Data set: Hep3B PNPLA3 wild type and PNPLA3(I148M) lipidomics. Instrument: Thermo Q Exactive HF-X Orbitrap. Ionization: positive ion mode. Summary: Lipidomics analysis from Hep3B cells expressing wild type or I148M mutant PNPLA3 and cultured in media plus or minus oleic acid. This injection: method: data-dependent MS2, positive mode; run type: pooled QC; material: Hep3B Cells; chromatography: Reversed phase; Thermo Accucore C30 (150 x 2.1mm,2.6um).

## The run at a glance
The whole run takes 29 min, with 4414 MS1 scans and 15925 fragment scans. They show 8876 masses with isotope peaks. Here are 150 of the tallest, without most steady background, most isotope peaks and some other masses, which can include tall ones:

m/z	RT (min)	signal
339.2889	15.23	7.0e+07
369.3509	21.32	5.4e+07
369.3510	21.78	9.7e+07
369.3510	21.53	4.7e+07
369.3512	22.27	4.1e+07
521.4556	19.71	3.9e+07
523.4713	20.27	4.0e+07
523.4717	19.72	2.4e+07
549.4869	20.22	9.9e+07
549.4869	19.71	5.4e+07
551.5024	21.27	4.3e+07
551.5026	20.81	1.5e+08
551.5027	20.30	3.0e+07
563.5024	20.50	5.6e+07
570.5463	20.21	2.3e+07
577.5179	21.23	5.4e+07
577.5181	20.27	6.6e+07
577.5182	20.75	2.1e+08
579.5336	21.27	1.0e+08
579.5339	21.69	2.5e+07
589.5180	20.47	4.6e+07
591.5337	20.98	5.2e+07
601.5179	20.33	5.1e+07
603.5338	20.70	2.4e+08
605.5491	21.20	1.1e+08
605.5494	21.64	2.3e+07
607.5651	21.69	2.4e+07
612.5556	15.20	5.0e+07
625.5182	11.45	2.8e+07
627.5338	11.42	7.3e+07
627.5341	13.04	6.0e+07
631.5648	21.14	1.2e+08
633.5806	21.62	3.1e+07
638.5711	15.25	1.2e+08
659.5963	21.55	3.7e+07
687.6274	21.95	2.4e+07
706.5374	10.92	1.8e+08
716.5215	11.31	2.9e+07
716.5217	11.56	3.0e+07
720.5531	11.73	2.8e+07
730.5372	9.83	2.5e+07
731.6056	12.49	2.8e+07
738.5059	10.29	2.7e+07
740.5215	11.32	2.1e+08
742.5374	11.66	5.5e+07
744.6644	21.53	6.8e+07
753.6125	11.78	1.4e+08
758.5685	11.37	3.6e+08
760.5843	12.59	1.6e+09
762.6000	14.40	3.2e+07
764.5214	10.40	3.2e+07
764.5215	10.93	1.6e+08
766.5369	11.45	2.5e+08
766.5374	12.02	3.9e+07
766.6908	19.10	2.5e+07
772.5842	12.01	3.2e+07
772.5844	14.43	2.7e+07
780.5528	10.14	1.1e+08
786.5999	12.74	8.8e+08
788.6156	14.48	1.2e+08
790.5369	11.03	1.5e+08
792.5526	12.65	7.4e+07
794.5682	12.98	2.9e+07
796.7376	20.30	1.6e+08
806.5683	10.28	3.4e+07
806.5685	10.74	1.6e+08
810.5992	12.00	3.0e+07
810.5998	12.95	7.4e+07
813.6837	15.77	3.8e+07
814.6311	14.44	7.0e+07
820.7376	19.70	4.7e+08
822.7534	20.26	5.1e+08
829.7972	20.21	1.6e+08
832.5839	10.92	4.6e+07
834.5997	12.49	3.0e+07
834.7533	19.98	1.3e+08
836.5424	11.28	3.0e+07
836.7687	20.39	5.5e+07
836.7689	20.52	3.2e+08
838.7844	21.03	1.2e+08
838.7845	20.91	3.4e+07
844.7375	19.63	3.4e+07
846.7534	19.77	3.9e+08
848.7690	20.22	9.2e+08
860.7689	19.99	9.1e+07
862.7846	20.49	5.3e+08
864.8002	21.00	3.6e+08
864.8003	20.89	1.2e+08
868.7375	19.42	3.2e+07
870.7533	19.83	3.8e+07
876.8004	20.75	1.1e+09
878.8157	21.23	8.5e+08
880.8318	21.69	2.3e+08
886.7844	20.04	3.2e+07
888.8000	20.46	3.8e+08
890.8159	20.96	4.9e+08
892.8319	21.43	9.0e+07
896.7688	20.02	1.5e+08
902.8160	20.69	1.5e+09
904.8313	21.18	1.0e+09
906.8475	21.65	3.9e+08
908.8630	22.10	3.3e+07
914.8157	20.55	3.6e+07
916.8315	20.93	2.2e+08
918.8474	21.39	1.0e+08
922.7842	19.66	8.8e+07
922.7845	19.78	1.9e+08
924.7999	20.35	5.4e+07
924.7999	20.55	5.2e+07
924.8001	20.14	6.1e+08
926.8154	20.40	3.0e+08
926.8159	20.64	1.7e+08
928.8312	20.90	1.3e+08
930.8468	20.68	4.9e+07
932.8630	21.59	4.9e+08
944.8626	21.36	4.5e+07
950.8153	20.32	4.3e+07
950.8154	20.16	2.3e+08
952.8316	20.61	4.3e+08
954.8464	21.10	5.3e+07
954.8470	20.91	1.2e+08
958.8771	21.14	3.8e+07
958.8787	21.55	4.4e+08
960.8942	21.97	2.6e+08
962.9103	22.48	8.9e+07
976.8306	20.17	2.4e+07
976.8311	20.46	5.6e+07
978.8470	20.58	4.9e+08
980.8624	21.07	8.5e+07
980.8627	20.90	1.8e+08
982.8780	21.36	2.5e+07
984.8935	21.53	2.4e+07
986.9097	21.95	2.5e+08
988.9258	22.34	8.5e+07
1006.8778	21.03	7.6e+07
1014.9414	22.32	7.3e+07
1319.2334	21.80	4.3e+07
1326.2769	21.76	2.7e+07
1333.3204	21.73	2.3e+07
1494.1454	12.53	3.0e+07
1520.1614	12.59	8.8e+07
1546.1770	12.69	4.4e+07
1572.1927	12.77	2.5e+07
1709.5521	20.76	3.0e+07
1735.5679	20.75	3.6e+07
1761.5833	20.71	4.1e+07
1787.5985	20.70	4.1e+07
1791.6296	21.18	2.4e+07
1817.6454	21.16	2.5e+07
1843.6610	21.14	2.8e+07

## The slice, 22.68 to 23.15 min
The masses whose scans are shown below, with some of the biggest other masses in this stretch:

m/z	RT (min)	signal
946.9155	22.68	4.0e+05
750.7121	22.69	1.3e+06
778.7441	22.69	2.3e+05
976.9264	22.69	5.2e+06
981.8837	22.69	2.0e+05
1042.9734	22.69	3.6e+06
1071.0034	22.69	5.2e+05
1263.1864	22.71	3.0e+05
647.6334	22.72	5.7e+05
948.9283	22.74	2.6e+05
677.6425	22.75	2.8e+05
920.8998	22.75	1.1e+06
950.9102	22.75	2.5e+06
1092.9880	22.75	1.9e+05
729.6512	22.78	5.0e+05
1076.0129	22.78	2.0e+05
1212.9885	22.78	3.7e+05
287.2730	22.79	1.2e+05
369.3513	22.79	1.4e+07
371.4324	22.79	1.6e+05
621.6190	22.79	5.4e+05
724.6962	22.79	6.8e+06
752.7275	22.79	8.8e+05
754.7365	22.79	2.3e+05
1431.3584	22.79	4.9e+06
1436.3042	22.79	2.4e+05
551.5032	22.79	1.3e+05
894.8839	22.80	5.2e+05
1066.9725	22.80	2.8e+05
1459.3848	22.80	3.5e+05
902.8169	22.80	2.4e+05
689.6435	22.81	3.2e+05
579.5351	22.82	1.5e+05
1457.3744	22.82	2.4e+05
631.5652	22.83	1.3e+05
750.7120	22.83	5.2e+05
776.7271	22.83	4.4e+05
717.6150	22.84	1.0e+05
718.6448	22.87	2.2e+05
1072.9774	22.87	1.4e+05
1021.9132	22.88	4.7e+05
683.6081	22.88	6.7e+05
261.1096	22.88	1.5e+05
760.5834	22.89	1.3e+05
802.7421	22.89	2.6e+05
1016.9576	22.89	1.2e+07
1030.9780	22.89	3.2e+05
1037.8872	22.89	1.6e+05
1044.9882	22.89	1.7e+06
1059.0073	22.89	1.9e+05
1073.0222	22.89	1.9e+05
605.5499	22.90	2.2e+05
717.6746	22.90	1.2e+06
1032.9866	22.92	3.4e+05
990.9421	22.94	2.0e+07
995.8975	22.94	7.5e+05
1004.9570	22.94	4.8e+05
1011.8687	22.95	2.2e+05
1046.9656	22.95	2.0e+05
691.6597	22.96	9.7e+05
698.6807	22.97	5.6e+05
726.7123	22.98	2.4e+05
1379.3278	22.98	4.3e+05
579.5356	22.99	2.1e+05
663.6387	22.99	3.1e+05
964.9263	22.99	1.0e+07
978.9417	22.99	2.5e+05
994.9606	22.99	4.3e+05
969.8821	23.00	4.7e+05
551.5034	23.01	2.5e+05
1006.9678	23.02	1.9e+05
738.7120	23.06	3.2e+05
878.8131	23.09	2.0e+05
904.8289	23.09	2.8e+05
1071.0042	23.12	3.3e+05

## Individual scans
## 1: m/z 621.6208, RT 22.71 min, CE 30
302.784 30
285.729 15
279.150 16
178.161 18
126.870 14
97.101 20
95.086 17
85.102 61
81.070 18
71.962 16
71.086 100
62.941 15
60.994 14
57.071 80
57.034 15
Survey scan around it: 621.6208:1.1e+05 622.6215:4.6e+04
Unknown.

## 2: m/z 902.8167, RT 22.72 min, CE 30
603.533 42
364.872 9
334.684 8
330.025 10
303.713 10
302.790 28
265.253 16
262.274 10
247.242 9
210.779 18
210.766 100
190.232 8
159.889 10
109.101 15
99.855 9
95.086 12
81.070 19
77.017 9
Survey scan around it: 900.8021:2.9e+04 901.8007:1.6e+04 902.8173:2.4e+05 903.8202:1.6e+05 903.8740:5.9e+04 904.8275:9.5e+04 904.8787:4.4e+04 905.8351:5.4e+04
Level 3: TG 54:3 | C57H104O6 | [M+NH4]+. Only the total of carbons and double bonds is known.

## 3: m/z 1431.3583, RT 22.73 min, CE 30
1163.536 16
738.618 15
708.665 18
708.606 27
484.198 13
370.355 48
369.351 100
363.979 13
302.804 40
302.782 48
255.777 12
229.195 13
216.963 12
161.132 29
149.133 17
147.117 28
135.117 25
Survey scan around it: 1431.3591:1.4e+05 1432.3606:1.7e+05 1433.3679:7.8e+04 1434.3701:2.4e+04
Not annotated.

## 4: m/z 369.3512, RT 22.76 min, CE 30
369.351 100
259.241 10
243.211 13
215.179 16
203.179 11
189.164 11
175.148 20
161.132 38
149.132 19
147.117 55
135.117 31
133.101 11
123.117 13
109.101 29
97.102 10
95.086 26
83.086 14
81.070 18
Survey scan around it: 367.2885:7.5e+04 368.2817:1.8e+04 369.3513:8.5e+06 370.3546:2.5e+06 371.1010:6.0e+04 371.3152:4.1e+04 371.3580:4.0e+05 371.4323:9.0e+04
[M+H-H2O]+ of C27H46O; a weak lead is Cholesterol, CC(C)CCCC(C)C1CCC2C3CC=C4CC(O)CCC4(C)C3CCC12C or something close to it. Class: Steroids and steroid derivatives.
Possible structures for C27H46O [M+H-H2O]+ (probability): Cholesterol, CC(C)CCCC(C)C1CCC2C3CC=C4CC(O)CCC4(C)C3CCC12C (0.34); other (0.66)

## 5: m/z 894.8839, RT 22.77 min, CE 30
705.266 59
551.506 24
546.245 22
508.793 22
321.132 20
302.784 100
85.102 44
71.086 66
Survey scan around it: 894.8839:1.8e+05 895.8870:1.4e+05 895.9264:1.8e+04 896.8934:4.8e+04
No confident match or formula.

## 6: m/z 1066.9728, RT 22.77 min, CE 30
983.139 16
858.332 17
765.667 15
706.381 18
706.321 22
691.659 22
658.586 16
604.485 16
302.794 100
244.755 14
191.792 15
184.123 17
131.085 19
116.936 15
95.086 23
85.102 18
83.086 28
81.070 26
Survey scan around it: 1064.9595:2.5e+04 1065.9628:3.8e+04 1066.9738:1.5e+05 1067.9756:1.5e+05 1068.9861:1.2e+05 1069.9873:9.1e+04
Not annotated.

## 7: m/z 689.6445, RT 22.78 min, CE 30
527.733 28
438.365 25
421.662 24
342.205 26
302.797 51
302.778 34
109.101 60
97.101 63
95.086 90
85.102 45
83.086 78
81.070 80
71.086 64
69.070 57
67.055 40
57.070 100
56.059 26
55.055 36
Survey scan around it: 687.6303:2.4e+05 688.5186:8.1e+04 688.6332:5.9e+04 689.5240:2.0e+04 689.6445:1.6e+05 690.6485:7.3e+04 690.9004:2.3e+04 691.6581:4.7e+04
Tentative composition C45H85O4+.

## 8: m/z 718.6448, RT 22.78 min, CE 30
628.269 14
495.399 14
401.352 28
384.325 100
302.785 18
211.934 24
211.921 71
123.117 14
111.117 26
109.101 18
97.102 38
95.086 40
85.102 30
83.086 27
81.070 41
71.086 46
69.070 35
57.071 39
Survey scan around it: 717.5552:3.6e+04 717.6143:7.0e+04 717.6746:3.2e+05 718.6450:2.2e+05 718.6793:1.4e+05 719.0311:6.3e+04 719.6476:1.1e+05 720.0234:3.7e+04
Unassigned. The spectrum may be mixed.

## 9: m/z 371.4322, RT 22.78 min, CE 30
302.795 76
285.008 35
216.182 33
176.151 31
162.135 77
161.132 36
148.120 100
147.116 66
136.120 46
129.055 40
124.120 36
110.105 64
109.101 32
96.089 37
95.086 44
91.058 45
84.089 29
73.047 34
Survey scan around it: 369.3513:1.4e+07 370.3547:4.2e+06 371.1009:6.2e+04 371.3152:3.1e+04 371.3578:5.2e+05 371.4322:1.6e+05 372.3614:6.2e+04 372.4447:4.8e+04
Not annotated. The spectrum may be mixed.

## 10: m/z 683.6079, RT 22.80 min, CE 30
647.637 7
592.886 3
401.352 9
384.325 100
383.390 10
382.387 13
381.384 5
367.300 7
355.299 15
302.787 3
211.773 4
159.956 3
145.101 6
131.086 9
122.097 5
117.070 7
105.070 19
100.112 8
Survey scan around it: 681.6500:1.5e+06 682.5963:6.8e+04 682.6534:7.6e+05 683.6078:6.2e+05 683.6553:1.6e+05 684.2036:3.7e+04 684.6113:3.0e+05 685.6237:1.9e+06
Candidate ion formulas, none certain: C42H84O4P+ 0.18.

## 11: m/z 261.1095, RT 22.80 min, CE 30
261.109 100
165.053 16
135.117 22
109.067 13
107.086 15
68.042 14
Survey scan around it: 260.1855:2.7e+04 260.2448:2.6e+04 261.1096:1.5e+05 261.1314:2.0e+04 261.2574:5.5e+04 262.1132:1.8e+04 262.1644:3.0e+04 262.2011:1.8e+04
Likely formula C13H18O4 ([M+Na]+, ion C13H18NaO4+). This ion alone may not settle the call.

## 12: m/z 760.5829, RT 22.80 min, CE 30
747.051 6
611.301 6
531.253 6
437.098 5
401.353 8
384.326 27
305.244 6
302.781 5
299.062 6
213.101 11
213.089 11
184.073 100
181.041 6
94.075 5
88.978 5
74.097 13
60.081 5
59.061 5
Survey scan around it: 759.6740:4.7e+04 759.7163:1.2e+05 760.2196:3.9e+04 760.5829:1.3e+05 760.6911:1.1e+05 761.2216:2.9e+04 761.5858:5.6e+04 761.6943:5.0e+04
Likely formula C42H82NO8P ([M+H]+, ion C42H83NO8P+). The spectrum may be mixed.

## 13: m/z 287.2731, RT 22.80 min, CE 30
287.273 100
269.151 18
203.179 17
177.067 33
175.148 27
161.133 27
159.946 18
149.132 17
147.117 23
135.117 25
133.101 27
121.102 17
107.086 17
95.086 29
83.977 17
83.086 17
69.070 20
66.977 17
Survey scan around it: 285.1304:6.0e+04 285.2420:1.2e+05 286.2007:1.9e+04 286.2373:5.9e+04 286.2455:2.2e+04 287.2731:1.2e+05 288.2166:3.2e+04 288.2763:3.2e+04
Tentative composition C21H35+.
Possible structures for C21H34 [M+H]+ (probability): henicosa-3,6,9,12,15-pentaene, CCC=CCC=CCC=CCC=CCC=CCCCCC (0.19); CCC1(C)CCCC2(C)C3=C(C=C(C(C)C)CC3)CCC12 (0.12); CCC1(C)CCCC2(C)C3CCC(=C(C)C)C=C3CCC12 (0.07); other (0.62)

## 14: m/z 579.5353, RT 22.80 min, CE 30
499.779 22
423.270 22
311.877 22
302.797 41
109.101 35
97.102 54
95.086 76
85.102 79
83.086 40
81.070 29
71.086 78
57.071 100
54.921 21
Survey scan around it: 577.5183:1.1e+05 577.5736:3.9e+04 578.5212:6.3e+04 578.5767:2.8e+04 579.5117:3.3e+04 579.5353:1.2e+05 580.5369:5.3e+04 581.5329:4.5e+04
Likely formula C37H72O5 ([M+H-H2O]+, ion C37H71O4+).

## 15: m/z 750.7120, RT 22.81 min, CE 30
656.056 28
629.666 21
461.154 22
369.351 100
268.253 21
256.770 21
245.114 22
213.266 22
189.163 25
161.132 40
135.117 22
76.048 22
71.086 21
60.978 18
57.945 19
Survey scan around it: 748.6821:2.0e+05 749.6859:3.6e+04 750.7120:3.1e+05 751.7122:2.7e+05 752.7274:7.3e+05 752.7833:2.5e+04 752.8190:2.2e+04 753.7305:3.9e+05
cholesteryl ester; CE 24:2; C51H88O2; [M+NH4]+.

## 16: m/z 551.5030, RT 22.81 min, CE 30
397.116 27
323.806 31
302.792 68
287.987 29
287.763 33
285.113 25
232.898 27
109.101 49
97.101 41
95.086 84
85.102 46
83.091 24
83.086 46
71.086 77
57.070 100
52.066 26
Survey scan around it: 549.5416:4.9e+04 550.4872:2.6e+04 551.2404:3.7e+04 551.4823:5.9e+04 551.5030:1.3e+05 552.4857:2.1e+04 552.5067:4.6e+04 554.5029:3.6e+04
Tentative composition C35H67O4+.

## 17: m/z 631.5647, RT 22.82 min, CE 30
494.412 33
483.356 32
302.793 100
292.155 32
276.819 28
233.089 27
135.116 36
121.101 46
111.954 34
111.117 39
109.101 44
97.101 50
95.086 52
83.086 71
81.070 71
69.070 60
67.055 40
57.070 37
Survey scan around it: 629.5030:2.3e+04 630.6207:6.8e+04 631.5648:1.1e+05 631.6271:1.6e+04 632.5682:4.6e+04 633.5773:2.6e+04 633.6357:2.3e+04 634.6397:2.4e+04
The ion is C41H75O4+.

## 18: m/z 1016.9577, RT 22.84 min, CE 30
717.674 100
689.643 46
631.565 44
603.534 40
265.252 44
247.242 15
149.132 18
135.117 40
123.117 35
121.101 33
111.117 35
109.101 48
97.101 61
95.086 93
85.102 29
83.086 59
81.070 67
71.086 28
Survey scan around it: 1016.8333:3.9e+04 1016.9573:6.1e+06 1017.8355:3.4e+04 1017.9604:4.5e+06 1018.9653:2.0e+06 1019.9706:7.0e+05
[M+NH4]+ of TG 62:2, C65H122O6 (rule-based lipid annotation).

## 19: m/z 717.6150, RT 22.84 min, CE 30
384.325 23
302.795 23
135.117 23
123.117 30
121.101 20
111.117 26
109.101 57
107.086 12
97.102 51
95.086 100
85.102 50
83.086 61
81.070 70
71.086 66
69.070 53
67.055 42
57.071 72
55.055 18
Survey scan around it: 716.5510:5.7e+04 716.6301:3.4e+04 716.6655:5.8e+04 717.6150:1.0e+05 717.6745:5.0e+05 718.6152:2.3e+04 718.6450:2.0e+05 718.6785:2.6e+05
Unknown. The spectrum may be mixed.

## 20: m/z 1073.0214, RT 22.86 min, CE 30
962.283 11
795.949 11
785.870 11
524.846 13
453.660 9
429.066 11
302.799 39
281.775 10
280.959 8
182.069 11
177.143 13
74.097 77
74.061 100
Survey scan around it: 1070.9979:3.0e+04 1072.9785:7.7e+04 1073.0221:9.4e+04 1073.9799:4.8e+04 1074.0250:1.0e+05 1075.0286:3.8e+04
Unknown.

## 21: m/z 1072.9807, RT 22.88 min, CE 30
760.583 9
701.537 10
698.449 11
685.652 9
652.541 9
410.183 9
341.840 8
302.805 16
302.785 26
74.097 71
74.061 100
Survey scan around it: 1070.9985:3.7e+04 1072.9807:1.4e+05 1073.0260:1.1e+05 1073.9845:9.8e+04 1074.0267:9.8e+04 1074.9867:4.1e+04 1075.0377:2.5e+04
Unassigned.

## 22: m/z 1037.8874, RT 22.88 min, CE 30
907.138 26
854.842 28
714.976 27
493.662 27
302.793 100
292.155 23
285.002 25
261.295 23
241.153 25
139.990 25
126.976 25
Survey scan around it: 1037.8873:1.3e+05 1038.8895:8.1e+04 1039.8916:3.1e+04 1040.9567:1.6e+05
Appears at about the same time as scan 18, and together they fit one molecule, C65H122O6, as [M+NH4]+ there and [M+K]+ here. The ion is then C65H122KO6+.

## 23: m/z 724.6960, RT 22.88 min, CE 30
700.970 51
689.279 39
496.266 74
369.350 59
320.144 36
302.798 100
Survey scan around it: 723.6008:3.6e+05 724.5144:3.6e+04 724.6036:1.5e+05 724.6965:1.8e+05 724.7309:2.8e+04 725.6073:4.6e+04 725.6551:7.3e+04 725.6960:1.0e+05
Tentative composition C49H90NO2+. The spectrum may be mixed.

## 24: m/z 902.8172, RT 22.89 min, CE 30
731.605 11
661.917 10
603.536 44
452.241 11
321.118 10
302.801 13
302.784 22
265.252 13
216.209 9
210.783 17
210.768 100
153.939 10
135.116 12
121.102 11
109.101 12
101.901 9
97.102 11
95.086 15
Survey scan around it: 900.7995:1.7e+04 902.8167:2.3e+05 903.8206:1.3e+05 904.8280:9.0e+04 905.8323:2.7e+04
triacylglycerol; TG 54:3; C57H104O6; [M+NH4]+.

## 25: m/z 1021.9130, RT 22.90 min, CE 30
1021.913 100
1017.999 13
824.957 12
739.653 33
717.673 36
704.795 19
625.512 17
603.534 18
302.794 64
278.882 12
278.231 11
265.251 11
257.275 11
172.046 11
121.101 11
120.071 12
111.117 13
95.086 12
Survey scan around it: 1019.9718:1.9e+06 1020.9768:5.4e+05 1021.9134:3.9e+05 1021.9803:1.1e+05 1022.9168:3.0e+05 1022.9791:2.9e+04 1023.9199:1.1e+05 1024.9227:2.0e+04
Elutes with scan 18, and together they fit one molecule, C65H122O6, as [M+NH4]+ there and [M+Na]+ here. That would make the ion C65H122NaO6+.

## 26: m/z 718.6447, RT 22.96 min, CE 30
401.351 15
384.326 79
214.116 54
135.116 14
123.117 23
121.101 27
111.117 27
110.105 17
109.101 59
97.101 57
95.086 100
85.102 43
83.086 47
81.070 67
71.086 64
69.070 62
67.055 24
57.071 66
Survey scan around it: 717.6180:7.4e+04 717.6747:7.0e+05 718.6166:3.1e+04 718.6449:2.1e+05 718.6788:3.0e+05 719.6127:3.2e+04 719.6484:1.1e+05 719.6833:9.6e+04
Candidate ion formulas, none certain: C44H84N3O4+ 0.53. The spectrum may be mixed.

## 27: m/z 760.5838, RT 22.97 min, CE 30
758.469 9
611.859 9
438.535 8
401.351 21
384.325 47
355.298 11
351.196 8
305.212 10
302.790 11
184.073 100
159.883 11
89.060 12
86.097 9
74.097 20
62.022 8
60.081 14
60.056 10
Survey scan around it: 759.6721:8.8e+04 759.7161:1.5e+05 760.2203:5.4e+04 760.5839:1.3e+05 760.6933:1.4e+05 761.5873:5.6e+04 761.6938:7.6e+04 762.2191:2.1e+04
Likely formula C42H82NO8P ([M+H]+, ion C42H83NO8P+).

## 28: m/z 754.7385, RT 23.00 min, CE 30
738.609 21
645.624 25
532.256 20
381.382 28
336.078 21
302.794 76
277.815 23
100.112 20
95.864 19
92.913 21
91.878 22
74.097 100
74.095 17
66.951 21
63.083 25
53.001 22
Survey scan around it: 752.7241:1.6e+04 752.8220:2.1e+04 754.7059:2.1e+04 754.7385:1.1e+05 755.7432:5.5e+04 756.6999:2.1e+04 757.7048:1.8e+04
No annotation.

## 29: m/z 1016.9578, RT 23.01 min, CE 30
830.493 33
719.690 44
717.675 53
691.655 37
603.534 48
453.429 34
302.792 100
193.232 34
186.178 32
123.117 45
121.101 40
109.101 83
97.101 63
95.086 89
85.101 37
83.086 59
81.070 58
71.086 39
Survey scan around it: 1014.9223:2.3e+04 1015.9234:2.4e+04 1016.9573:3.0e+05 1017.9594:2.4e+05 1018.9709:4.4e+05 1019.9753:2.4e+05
[M+NH4]+ of TG 62:2, C65H122O6 (rule-based lipid annotation).

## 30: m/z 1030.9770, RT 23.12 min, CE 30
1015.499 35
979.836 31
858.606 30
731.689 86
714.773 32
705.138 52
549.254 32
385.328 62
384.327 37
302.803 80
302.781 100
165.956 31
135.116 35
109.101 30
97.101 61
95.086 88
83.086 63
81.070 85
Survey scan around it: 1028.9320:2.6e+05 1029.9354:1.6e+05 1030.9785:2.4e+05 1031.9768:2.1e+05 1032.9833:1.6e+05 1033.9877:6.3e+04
No confident match or formula.

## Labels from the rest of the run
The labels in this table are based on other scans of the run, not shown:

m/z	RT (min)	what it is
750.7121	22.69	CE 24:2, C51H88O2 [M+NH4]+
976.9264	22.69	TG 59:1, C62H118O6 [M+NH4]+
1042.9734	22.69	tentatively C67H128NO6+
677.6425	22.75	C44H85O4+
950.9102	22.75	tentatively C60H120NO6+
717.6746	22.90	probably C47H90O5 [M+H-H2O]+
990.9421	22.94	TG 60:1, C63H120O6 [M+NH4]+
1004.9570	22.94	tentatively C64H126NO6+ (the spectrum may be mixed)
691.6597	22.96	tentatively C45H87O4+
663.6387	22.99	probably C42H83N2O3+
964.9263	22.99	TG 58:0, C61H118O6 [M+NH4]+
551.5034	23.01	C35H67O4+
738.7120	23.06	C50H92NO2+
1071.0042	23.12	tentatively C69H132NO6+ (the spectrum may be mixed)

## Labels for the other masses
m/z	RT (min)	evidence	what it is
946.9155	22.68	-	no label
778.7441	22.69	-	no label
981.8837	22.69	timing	probably [M+Na]+ of the molecule that gives 976.9264 (TG 59:1)
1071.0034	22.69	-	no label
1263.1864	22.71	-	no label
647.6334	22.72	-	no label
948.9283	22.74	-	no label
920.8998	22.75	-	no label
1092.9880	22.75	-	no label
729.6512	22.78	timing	probably [M+Na]+ of the molecule that gives 724.6962 (tentatively C49H86O2)
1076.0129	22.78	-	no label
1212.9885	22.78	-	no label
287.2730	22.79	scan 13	tentatively C21H35+
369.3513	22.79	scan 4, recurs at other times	tentatively Cholesterol or an isomer, C27H46O [M+H-H2O]+ (perhaps background, or a peak's tail)
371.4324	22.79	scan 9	no label
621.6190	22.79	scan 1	no label
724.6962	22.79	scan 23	tentatively C49H90NO2+ (the spectrum may be mixed), which with 729.6512 and 1431.3584 fits [M+NH4]+ of C49H86O2
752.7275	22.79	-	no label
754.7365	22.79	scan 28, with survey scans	probably an isotope peak of 752.7275
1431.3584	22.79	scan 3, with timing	probably [2M+NH4]+ of the molecule that gives 724.6962 (tentatively C49H86O2)
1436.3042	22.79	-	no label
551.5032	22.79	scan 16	tentatively C35H67O4+
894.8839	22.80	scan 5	no label
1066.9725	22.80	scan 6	no label
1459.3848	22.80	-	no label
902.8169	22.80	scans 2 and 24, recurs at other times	TG 54:3, C57H104O6 [M+NH4]+ (perhaps background, or a peak's tail)
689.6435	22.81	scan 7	tentatively C45H85O4+
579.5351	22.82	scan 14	probably C37H72O5 [M+H-H2O]+
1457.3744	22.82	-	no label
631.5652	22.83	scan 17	C41H75O4+
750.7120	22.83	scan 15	CE 24:2, C51H88O2 [M+NH4]+
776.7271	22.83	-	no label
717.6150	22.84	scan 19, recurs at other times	no label (perhaps background, or a peak's tail)
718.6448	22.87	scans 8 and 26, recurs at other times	no label (perhaps background, or a peak's tail)
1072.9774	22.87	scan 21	no label
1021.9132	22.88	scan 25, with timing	probably [M+Na]+ of the molecule that gives 1016.9576 (TG 62:2)
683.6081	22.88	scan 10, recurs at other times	no label (perhaps background, or a peak's tail)
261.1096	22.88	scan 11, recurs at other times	probably C13H18O4 [M+Na]+ (perhaps background, or a peak's tail)
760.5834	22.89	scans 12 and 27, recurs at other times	probably C42H82NO8P [M+H]+ (the spectrum may be mixed) (perhaps background, or a peak's tail)
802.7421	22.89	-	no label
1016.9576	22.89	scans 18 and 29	TG 62:2, C65H122O6 [M+NH4]+
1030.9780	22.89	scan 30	no label
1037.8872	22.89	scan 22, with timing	probably [M+K]+ of the molecule that gives 1016.9576 (TG 62:2)
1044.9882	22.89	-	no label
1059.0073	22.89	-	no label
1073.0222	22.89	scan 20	no label
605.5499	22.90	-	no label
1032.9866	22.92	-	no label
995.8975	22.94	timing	probably [M+Na]+ of the molecule that gives 990.9421 (TG 60:1)
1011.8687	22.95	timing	probably [M+K]+ of the molecule that gives 990.9421 (TG 60:1)
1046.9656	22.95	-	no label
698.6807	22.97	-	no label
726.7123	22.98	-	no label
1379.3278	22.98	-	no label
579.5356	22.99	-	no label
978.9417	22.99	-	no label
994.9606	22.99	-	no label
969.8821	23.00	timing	probably [M+Na]+ of the molecule that gives 964.9263 (TG 58:0)
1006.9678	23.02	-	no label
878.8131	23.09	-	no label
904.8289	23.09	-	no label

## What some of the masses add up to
- At 22.69 min, 2 masses probably come from one molecule, TG 59:1 (C62H118O6): 976.9264 [M+NH4]+ and 981.8837 [M+Na]+.
- At 22.79 min, 3 masses probably come from one molecule, C49H86O2: 724.6962 [M+NH4]+, 729.6512 [M+Na]+ and 1431.3584 [2M+NH4]+.
- At 22.89 min, 3 masses probably come from one molecule, TG 62:2 (C65H122O6): 1016.9576 [M+NH4]+, 1021.9132 [M+Na]+ and 1037.8872 [M+K]+.
- At 22.94 min, 3 masses probably come from one molecule, TG 60:1 (C63H120O6): 990.9421 [M+NH4]+, 995.8975 [M+Na]+ and 1011.8687 [M+K]+.
- At 22.99 min, 2 masses probably come from one molecule, TG 58:0 (C61H118O6): 964.9263 [M+NH4]+ and 969.8821 [M+Na]+.